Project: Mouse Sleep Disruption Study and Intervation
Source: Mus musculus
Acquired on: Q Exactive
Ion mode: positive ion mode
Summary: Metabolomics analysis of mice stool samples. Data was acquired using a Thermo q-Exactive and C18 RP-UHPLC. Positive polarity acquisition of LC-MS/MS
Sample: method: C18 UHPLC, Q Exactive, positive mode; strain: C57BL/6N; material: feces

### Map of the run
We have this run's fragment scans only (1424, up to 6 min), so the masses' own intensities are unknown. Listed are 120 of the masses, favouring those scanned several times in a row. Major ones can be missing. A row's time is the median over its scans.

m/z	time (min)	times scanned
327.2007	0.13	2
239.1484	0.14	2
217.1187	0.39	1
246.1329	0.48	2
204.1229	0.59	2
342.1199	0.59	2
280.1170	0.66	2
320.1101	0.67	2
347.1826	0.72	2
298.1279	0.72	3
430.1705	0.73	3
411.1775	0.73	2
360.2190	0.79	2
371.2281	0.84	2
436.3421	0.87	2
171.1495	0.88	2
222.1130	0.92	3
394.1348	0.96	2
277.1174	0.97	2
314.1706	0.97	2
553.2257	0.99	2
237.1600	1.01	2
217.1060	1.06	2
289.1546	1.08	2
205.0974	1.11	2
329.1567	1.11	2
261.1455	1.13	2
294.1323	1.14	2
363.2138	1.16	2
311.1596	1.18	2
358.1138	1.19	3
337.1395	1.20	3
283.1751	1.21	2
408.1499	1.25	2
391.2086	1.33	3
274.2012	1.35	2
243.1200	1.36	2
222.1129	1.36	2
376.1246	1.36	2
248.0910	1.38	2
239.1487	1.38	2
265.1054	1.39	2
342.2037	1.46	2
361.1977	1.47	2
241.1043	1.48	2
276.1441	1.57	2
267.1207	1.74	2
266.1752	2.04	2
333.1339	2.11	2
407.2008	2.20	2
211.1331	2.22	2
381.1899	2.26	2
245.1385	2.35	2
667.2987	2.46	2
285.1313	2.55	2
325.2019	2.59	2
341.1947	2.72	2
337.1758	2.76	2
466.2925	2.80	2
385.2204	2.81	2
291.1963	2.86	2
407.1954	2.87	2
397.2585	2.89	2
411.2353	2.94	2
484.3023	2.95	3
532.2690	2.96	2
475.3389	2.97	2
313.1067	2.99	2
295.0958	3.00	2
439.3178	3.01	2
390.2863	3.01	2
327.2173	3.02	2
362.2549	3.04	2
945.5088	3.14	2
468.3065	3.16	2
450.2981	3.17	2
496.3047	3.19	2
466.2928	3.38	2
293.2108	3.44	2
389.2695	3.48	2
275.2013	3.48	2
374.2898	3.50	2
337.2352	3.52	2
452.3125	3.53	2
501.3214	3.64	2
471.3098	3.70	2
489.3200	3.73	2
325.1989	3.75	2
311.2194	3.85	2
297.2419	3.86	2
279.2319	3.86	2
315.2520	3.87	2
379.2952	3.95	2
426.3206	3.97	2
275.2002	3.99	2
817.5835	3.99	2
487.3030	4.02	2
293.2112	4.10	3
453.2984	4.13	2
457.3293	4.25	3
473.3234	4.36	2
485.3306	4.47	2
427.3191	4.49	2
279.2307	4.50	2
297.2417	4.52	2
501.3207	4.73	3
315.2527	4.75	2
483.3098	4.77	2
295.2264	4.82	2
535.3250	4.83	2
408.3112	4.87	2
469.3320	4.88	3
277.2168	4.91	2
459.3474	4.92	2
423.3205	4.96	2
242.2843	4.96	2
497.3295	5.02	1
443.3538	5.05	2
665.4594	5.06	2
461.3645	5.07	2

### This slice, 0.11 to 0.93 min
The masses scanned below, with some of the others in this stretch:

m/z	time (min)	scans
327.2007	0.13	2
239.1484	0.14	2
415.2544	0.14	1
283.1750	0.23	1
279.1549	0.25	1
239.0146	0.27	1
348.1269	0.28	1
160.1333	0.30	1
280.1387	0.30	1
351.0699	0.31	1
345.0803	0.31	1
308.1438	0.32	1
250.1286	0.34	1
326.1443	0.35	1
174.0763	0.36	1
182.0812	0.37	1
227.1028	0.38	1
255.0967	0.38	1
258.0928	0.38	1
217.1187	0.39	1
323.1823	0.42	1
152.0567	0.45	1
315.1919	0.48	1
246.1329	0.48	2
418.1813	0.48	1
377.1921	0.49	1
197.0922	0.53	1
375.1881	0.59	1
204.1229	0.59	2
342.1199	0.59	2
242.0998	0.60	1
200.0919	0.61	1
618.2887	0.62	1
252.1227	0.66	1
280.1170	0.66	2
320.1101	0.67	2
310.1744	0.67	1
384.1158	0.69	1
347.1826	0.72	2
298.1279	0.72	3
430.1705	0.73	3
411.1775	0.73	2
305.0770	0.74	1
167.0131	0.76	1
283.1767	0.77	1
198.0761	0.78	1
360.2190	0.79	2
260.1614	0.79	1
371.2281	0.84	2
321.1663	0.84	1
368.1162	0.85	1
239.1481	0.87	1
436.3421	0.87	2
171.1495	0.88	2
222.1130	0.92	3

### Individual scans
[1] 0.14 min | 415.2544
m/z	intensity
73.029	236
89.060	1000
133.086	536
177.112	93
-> Likely Nonaethylene glycol, OCCOCCOCCOCCOCCOCCOCCOCCOCCO (C18H38O10, [M+H]+).
Assigned peaks: m/z 73.029 C3H5O2+; m/z 89.060 C4H9O2+ from *CCOCCO; m/z 177.112 C8H17O4+ from *CCOCCOCCOCCO
Structure candidates for C18H38O10 [M+H]+, most likely first: Nonaethylene glycol, OCCOCCOCCOCCOCCOCCOCCOCCOCCO 85%; none of these 15%

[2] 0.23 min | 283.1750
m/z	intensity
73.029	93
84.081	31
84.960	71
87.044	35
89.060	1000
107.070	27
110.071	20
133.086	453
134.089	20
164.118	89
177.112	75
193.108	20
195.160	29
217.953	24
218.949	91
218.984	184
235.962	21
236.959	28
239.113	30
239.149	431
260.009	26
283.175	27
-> The ion is C12H27O7+. May be an in-source fragment.
Assigned peaks: m/z 73.029 C3H5O2+; m/z 89.060 C4H9O2+; m/z 177.112 C8H17O4+; m/z 239.149 C10H23O6+ loss of C2H4O; m/z 283.175 C12H27O7+ precursor

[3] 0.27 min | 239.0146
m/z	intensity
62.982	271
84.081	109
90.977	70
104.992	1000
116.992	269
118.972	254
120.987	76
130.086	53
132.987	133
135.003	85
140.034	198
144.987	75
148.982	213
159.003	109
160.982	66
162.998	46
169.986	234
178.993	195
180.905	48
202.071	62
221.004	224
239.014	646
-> Neutral losses: H2O to 221.004, C2H4O2 to 178.993, C6H8O6 to 62.982. No confident formula. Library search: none.

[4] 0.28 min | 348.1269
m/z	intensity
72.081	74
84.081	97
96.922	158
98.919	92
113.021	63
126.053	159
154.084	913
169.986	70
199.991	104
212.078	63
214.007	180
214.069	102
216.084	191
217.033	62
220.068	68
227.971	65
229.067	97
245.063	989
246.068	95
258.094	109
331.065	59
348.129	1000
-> Neutral losses: C5H8O4 to 216.084. By mass alone: 84.081 C5H10N+, 72.081 C4H10N+. Ranked ion formulas (unconfirmed): C12H23NNaO9+, score 0.17. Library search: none.

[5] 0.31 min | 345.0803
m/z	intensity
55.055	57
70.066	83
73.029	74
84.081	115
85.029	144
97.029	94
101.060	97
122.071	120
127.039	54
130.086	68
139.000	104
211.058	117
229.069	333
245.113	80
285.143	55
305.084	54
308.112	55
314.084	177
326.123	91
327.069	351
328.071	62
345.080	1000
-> Neutral losses: H2O to 327.069. By mass alone: 85.029 C4H5O2+, 84.081 C5H10N+, 73.029 C3H5O2+, 70.066 C4H8N+, 55.055 C4H7+. No confident formula. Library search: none.

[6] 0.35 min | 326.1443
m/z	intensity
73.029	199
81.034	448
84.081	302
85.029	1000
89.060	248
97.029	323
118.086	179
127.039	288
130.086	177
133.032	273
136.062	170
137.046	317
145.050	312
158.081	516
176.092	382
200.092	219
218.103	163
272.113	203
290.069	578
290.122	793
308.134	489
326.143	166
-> Best ion formula, uncertain: C12H24NO9+.
Assigned peaks: m/z 73.029 C3H5O2+; m/z 81.034 C5H5O+; m/z 84.081 C5H10N+; m/z 85.029 C4H5O2+; m/z 89.060 C4H9O2+; m/z 97.029 C5H5O2+; m/z 118.086 C5H12NO2+; m/z 127.039 C6H7O3+; m/z 130.086 C6H12NO2+; m/z 145.050 C6H9O4+; m/z 158.081 C7H12NO3+; m/z 176.092 C7H14NO4+; m/z 200.092 C9H14NO4+; m/z 218.103 C9H16NO5+; m/z 272.113 C12H18NO6+ loss of 3 H2O; m/z 290.122 C12H20NO7+ loss of 2 H2O; m/z 308.134 C12H22NO8+ loss of H2O; m/z 326.143 C12H24NO9+ precursor

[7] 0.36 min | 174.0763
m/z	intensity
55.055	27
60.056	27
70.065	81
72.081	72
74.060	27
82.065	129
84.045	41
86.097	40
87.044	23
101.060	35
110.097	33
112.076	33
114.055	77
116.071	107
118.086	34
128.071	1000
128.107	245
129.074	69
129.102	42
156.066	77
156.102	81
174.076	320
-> The ion is C7H12NO4+.
Assigned peaks: m/z 70.065 C4H8N+; m/z 72.081 C4H10N+; m/z 82.065 C5H8N+ loss of C2H4O4; m/z 84.045 C4H6NO+ loss of C3H6O3; m/z 86.097 C5H12N+ loss of C2O4; m/z 114.055 C5H8NO2+ loss of C2H4O2; m/z 116.071 C5H10NO2+ loss of C2H2O2; m/z 128.071 C6H10NO2+ loss of CH2O2; m/z 156.066 C7H10NO3+ loss of H2O; m/z 174.076 C7H12NO4+ precursor

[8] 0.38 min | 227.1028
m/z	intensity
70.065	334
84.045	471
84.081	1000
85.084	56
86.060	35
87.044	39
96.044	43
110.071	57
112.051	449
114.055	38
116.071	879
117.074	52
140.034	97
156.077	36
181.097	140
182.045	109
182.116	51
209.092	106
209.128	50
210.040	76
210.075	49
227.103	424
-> The ion is C10H15N2O4+.
Assigned peaks: m/z 70.065 C4H8N+; m/z 84.045 C4H6NO+; m/z 84.081 C5H10N+; m/z 96.044 C5H6NO+; m/z 116.071 C5H10NO2+; m/z 140.034 C6H6NO3+ loss of C4H9NO; m/z 181.097 C9H13N2O2+ loss of CH2O2; m/z 182.045 C8H8NO4+ loss of C2H7N; m/z 209.092 C10H13N2O3+ loss of H2O; m/z 227.103 C10H15N2O4+ precursor

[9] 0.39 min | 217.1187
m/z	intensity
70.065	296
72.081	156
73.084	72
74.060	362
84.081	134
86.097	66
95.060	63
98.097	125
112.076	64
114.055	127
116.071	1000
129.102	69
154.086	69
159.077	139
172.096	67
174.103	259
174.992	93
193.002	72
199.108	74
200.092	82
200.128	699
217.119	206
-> Likely formula C9H16N2O4 ([M+H]+, ion C9H17N2O4+).
Assigned peaks: m/z 70.065 C4H8N+; m/z 72.081 C4H10N+; m/z 74.060 C3H8NO+; m/z 84.081 C5H10N+; m/z 86.097 C5H12N+; m/z 95.060 C5H7N2+; m/z 98.097 C6H12N+; m/z 112.076 C6H10NO+; m/z 114.055 C5H8NO2+; m/z 116.071 C5H10NO2+; m/z 129.102 C6H13N2O+ loss of C3H4O3; m/z 154.086 C8H12NO2+ loss of CH5NO2; m/z 159.077 C6H11N2O3+ loss of C3H6O; m/z 172.096 C8H14NO3+ loss of CH3NO; m/z 199.108 C9H15N2O3+ loss of H2O; m/z 200.092 C9H14NO4+ loss of NH3; m/z 217.119 C9H17N2O4+ precursor
Structure candidates for C9H16N2O4 [M+H]+, most likely first: H-thr-pro-oh, CC(O)C(N)C(=O)N1CCCC1C(=O)O 46%; none of these 54%

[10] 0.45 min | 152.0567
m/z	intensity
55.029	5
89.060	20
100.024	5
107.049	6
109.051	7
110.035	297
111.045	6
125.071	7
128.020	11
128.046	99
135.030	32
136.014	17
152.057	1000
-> The ion is C5H6N5O+.
Assigned peaks: m/z 110.035 C4H4N3O+ loss of CH2N2; m/z 135.030 C5H3N4O+ loss of NH3; m/z 152.057 C5H6N5O+ precursor

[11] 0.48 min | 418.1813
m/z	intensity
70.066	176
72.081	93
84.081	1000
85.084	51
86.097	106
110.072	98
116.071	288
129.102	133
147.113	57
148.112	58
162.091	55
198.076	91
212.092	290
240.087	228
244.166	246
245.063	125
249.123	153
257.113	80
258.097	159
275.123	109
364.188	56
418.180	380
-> Likely formula C17H27N3O9 ([M+H]+, ion C17H28N3O9+).
Assigned peaks: m/z 70.066 C4H8N+; m/z 72.081 C4H10N+; m/z 84.081 C5H10N+; m/z 86.097 C5H12N+; m/z 110.072 C5H8N3+; m/z 116.071 C5H10NO2+; m/z 129.102 C6H13N2O+; m/z 147.113 C6H15N2O2+; m/z 148.112 C10H14N+; m/z 162.091 C10H12NO+; m/z 198.076 C9H12NO4+; m/z 212.092 C10H14NO4+; m/z 240.087 C11H14NO5+; m/z 244.166 C11H22N3O3+; m/z 245.063 C5H13N2O9+; m/z 249.123 C13H17N2O3+; m/z 257.113 C11H17N2O5+; m/z 258.097 C11H16NO6+; m/z 275.123 C11H19N2O6+; m/z 418.180 C17H28N3O9+ precursor

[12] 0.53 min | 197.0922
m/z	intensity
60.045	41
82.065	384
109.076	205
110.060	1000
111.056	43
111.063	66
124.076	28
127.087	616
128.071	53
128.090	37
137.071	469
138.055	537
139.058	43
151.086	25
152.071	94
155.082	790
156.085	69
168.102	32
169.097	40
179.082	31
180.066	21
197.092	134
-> The ion is C9H13N2O3+.
Assigned peaks: m/z 60.045 C2H6NO+; m/z 82.065 C5H8N+; m/z 109.076 C6H9N2+ loss of C3H4O3; m/z 110.060 C6H8NO+ loss of C3H5NO2; m/z 111.056 C5H7N2O+ loss of C4H6O2; m/z 127.087 C6H11N2O+ loss of C3H2O2; m/z 128.071 C6H10NO2+ loss of C3H3NO; m/z 137.071 C7H9N2O+ loss of C2H4O2; m/z 138.055 C7H8NO2+ loss of C2H5NO; m/z 152.071 C8H10NO2+ loss of CH3NO; m/z 155.082 C7H11N2O2+ loss of C2H2O; m/z 197.092 C9H13N2O3+ precursor

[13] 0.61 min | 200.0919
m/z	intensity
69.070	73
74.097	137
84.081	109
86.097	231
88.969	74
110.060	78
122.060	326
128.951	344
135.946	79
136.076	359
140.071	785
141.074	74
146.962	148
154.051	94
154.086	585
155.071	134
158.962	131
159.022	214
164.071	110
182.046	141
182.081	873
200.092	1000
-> Likely formula C9H13NO4 ([M+H]+, ion C9H14NO4+).
Assigned peaks: m/z 69.070 C5H9+; m/z 84.081 C5H10N+; m/z 86.097 C5H12N+; m/z 110.060 C6H8NO+ loss of C3H6O3; m/z 122.060 C7H8NO+ loss of C2H6O3; m/z 136.076 C8H10NO+ loss of CH2O2 + H2O; m/z 140.071 C7H10NO2+ loss of C2H4O2; m/z 154.051 C7H8NO3+ loss of C2H6O; m/z 154.086 C8H12NO2+ loss of CH2O2; m/z 155.071 C8H11O3+ loss of CH3NO; m/z 164.071 C9H10NO2+ loss of 2 H2O; m/z 182.081 C9H12NO3+ loss of H2O; m/z 200.092 C9H14NO4+ precursor

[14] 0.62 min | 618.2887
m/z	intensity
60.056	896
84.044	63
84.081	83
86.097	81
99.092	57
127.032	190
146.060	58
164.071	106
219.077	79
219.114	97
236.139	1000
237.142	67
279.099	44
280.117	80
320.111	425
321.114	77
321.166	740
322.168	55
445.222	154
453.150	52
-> By mass alone: 99.092 C5H11N2+, 86.097 C5H12N+, 84.081 C5H10N+, 84.044 C4H6NO+. No confident formula. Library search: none.

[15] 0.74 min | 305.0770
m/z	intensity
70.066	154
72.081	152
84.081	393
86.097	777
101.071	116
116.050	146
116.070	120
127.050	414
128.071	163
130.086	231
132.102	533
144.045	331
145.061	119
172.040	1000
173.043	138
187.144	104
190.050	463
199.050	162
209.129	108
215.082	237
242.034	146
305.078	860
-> Likely formula C14H12N2O6 ([M+H]+, ion C14H13N2O6+).
Assigned peaks: m/z 70.066 C4H8N+; m/z 116.050 C8H6N+; m/z 127.050 C5H7N2O2+; m/z 144.045 C9H6NO+; m/z 172.040 C10H6NO2+; m/z 190.050 C10H8NO3+; m/z 199.050 C11H7N2O2+; m/z 215.082 C12H11N2O2+ loss of C2H2O4; m/z 305.078 C14H13N2O6+ precursor
Structure candidates for C14H12N2O6 [M+H]+, most likely first: 2-(2-oxo-1,2-dihydroquinoline-4-carboxamido)succinic acid, O=C(O)CC(NC(=O)c1cc(O)nc2ccccc12)C(=O)O 10%; N#CC(=Cc1ccc(O)cc1)C(=O)NC(CC(=O)O)C(=O)O (in silico) 10%; none of these 80%

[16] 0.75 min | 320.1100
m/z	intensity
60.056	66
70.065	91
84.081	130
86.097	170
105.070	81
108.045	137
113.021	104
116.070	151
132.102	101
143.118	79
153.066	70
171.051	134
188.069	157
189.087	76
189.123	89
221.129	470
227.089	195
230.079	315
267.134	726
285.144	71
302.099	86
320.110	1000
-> Best ion formula, uncertain: C14H19NNaO6+. A better scan would help confirm this.
Assigned peaks: m/z 70.065 C4H8N+; m/z 84.081 C5H10N+; m/z 86.097 C5H12N+; m/z 105.070 C8H9+; m/z 108.045 C6H6NO+; m/z 113.021 C3H6NaO3+; m/z 116.070 C5H10NO2+; m/z 132.102 C6H14NO2+; m/z 188.069 C9H11NNaO2+; m/z 227.089 C9H16NaO5+ loss of C5H3NO; m/z 230.079 C11H13NNaO3+ loss of C3H6O3; m/z 302.099 C14H17NNaO5+ loss of H2O; m/z 320.110 C14H19NNaO6+ precursor

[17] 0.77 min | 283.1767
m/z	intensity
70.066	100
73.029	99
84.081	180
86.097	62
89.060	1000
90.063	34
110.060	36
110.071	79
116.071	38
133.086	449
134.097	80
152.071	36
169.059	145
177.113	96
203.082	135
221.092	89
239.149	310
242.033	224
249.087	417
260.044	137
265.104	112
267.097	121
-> By mass alone: 134.097 C9H12N+, 89.060 C4H9O2+, 86.097 C5H12N+, 84.081 C5H10N+, 73.029 C3H5O2+, 70.066 C4H8N+. No confident formula. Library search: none.

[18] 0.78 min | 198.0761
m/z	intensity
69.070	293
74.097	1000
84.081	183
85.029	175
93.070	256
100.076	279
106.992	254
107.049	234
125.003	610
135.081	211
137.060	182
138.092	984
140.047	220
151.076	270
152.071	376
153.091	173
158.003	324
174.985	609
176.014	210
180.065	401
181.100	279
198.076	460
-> The ion is C9H12NO4+.
Assigned peaks: m/z 69.070 C5H9+; m/z 84.081 C5H10N+; m/z 85.029 C4H5O2+; m/z 93.070 C7H9+; m/z 100.076 C5H10NO+ loss of C4H2O3; m/z 107.049 C7H7O+ loss of C2H5NO3; m/z 137.060 C8H9O2+ loss of CH3NO2; m/z 140.047 C7H8O3+•; m/z 152.071 C8H10NO2+ loss of CH2O2; m/z 180.065 C9H10NO3+ loss of H2O; m/z 198.076 C9H12NO4+ precursor
Structure candidates for C9H11NO4 [M+H]+, most likely first: dopa, NC(Cc1ccc(O)c(O)c1)C(=O)O 10%; alapyridaine, CC(C(=O)[O-])[n+]1cc(O)ccc1CO 9%; N-Hydroxytyrosine, O=C(O)C(Cc1ccc(O)cc1)NO 6%; none of these 75%

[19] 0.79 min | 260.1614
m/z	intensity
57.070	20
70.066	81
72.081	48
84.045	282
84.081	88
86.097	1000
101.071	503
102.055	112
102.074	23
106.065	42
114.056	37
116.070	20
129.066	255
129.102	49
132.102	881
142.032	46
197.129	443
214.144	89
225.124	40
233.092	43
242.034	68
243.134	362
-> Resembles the [M+H]+ spectrum of gamma-Glutamylleucine (CC(C)CC(NC(=O)CCC(N)C(=O)O)C(=O)O, m/z 261.1445); the precursor differs by +HN -O. (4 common, 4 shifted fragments) Ion C11H22N3O4+, neutral C11H21N3O4. The scaffold is a hypothesis.
Assigned peaks: m/z 84.045 C4H6NO+; m/z 86.097 C5H12N+; m/z 101.071 C4H9N2O+; m/z 102.055 C4H8NO2+; m/z 129.066 C5H9N2O2+; m/z 132.102 C6H14NO2+; m/z 197.129 C10H17N2O2+ loss of CH5NO2; m/z 243.134 C11H19N2O4+ loss of NH3

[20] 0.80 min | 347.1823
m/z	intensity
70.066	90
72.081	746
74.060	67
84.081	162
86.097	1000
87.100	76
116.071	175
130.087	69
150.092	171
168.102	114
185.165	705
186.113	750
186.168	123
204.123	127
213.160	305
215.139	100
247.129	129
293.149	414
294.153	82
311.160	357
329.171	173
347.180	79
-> Likely formula C15H26N2O7 ([M+H]+, ion C15H27N2O7+). Class: Carboxylic acids and derivatives.
Assigned peaks: m/z 70.066 C4H8N+; m/z 72.081 C4H10N+; m/z 74.060 C3H8NO+; m/z 84.081 C5H10N+; m/z 86.097 C5H12N+; m/z 116.071 C5H10NO2+; m/z 130.087 C6H12NO2+; m/z 150.092 C9H12NO+; m/z 168.102 C9H14NO2+; m/z 185.165 C10H21N2O+; m/z 186.113 C9H16NO3+; m/z 204.123 C9H18NO4+; m/z 213.160 C11H21N2O2+; m/z 215.139 C10H19N2O3+; m/z 247.129 C10H19N2O5+; m/z 293.149 C15H21N2O4+ loss of 3 H2O; m/z 311.160 C15H23N2O5+ loss of 2 H2O; m/z 329.171 C15H25N2O6+ loss of H2O; m/z 347.180 C15H27N2O7+ precursor

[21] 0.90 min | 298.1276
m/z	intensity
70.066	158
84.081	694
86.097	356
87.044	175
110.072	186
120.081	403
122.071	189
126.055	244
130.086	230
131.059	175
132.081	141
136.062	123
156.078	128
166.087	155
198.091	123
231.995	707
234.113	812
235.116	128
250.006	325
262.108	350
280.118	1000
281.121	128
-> Best ion formula, uncertain: C14H20NO6+. A better scan would help confirm this.
Assigned peaks: m/z 70.066 C4H8N+; m/z 84.081 C5H10N+; m/z 86.097 C5H12N+; m/z 87.044 C4H7O2+; m/z 120.081 C8H10N+; m/z 126.055 C6H8NO2+; m/z 130.086 C6H12NO2+; m/z 132.081 C9H10N+; m/z 166.087 C9H12NO2+; m/z 198.091 C13H12NO+; m/z 234.113 C13H16NO3+ loss of CH2O2 + H2O; m/z 262.108 C14H16NO4+ loss of 2 H2O; m/z 280.118 C14H18NO5+ loss of H2O

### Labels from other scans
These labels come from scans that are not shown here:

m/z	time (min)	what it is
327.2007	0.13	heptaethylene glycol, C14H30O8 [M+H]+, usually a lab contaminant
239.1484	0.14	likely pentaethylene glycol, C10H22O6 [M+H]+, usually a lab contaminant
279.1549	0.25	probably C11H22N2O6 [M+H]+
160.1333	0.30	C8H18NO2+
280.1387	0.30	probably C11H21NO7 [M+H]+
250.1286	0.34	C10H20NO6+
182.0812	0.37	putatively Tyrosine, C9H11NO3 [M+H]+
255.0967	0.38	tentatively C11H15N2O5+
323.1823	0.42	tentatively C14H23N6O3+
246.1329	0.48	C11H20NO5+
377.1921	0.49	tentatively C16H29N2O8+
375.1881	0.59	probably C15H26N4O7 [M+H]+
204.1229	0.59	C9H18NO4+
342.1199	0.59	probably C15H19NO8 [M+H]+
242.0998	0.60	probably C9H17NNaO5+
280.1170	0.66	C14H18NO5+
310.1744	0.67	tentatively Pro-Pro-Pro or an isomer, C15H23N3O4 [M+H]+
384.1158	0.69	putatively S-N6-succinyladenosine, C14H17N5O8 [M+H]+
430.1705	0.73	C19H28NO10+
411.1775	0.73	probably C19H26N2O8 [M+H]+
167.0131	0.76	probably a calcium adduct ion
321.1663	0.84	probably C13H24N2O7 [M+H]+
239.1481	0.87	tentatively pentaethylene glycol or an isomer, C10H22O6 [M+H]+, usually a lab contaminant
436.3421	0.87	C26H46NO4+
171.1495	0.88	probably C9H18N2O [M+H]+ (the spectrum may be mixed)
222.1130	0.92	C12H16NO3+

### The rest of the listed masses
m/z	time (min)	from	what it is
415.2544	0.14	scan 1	likely Nonaethylene glycol, C18H38O10 [M+H]+, usually a lab contaminant
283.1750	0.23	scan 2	C12H27O7+, in a PEG-type series, so probably a contaminant
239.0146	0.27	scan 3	unknown
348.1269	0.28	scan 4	unknown
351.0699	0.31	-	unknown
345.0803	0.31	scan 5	unknown
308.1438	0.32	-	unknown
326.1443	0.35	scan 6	tentatively C12H24NO9+
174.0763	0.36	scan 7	C7H12NO4+
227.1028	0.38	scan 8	C10H15N2O4+
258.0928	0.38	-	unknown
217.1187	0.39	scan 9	probably C9H16N2O4 [M+H]+
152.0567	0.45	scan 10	C5H6N5O+
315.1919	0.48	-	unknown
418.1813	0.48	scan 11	probably C17H27N3O9 [M+H]+
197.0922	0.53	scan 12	C9H13N2O3+
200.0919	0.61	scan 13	probably C9H13NO4 [M+H]+
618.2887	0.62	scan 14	unknown
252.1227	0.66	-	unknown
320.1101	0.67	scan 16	tentatively C14H19NNaO6+
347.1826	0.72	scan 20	probably C15H26N2O7 [M+H]+
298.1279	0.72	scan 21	tentatively C14H20NO6+
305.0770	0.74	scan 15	probably C14H12N2O6 [M+H]+
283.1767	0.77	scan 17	unknown
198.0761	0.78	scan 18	C9H12NO4+
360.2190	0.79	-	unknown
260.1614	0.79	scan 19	probably C11H21N3O4 [M+H]+
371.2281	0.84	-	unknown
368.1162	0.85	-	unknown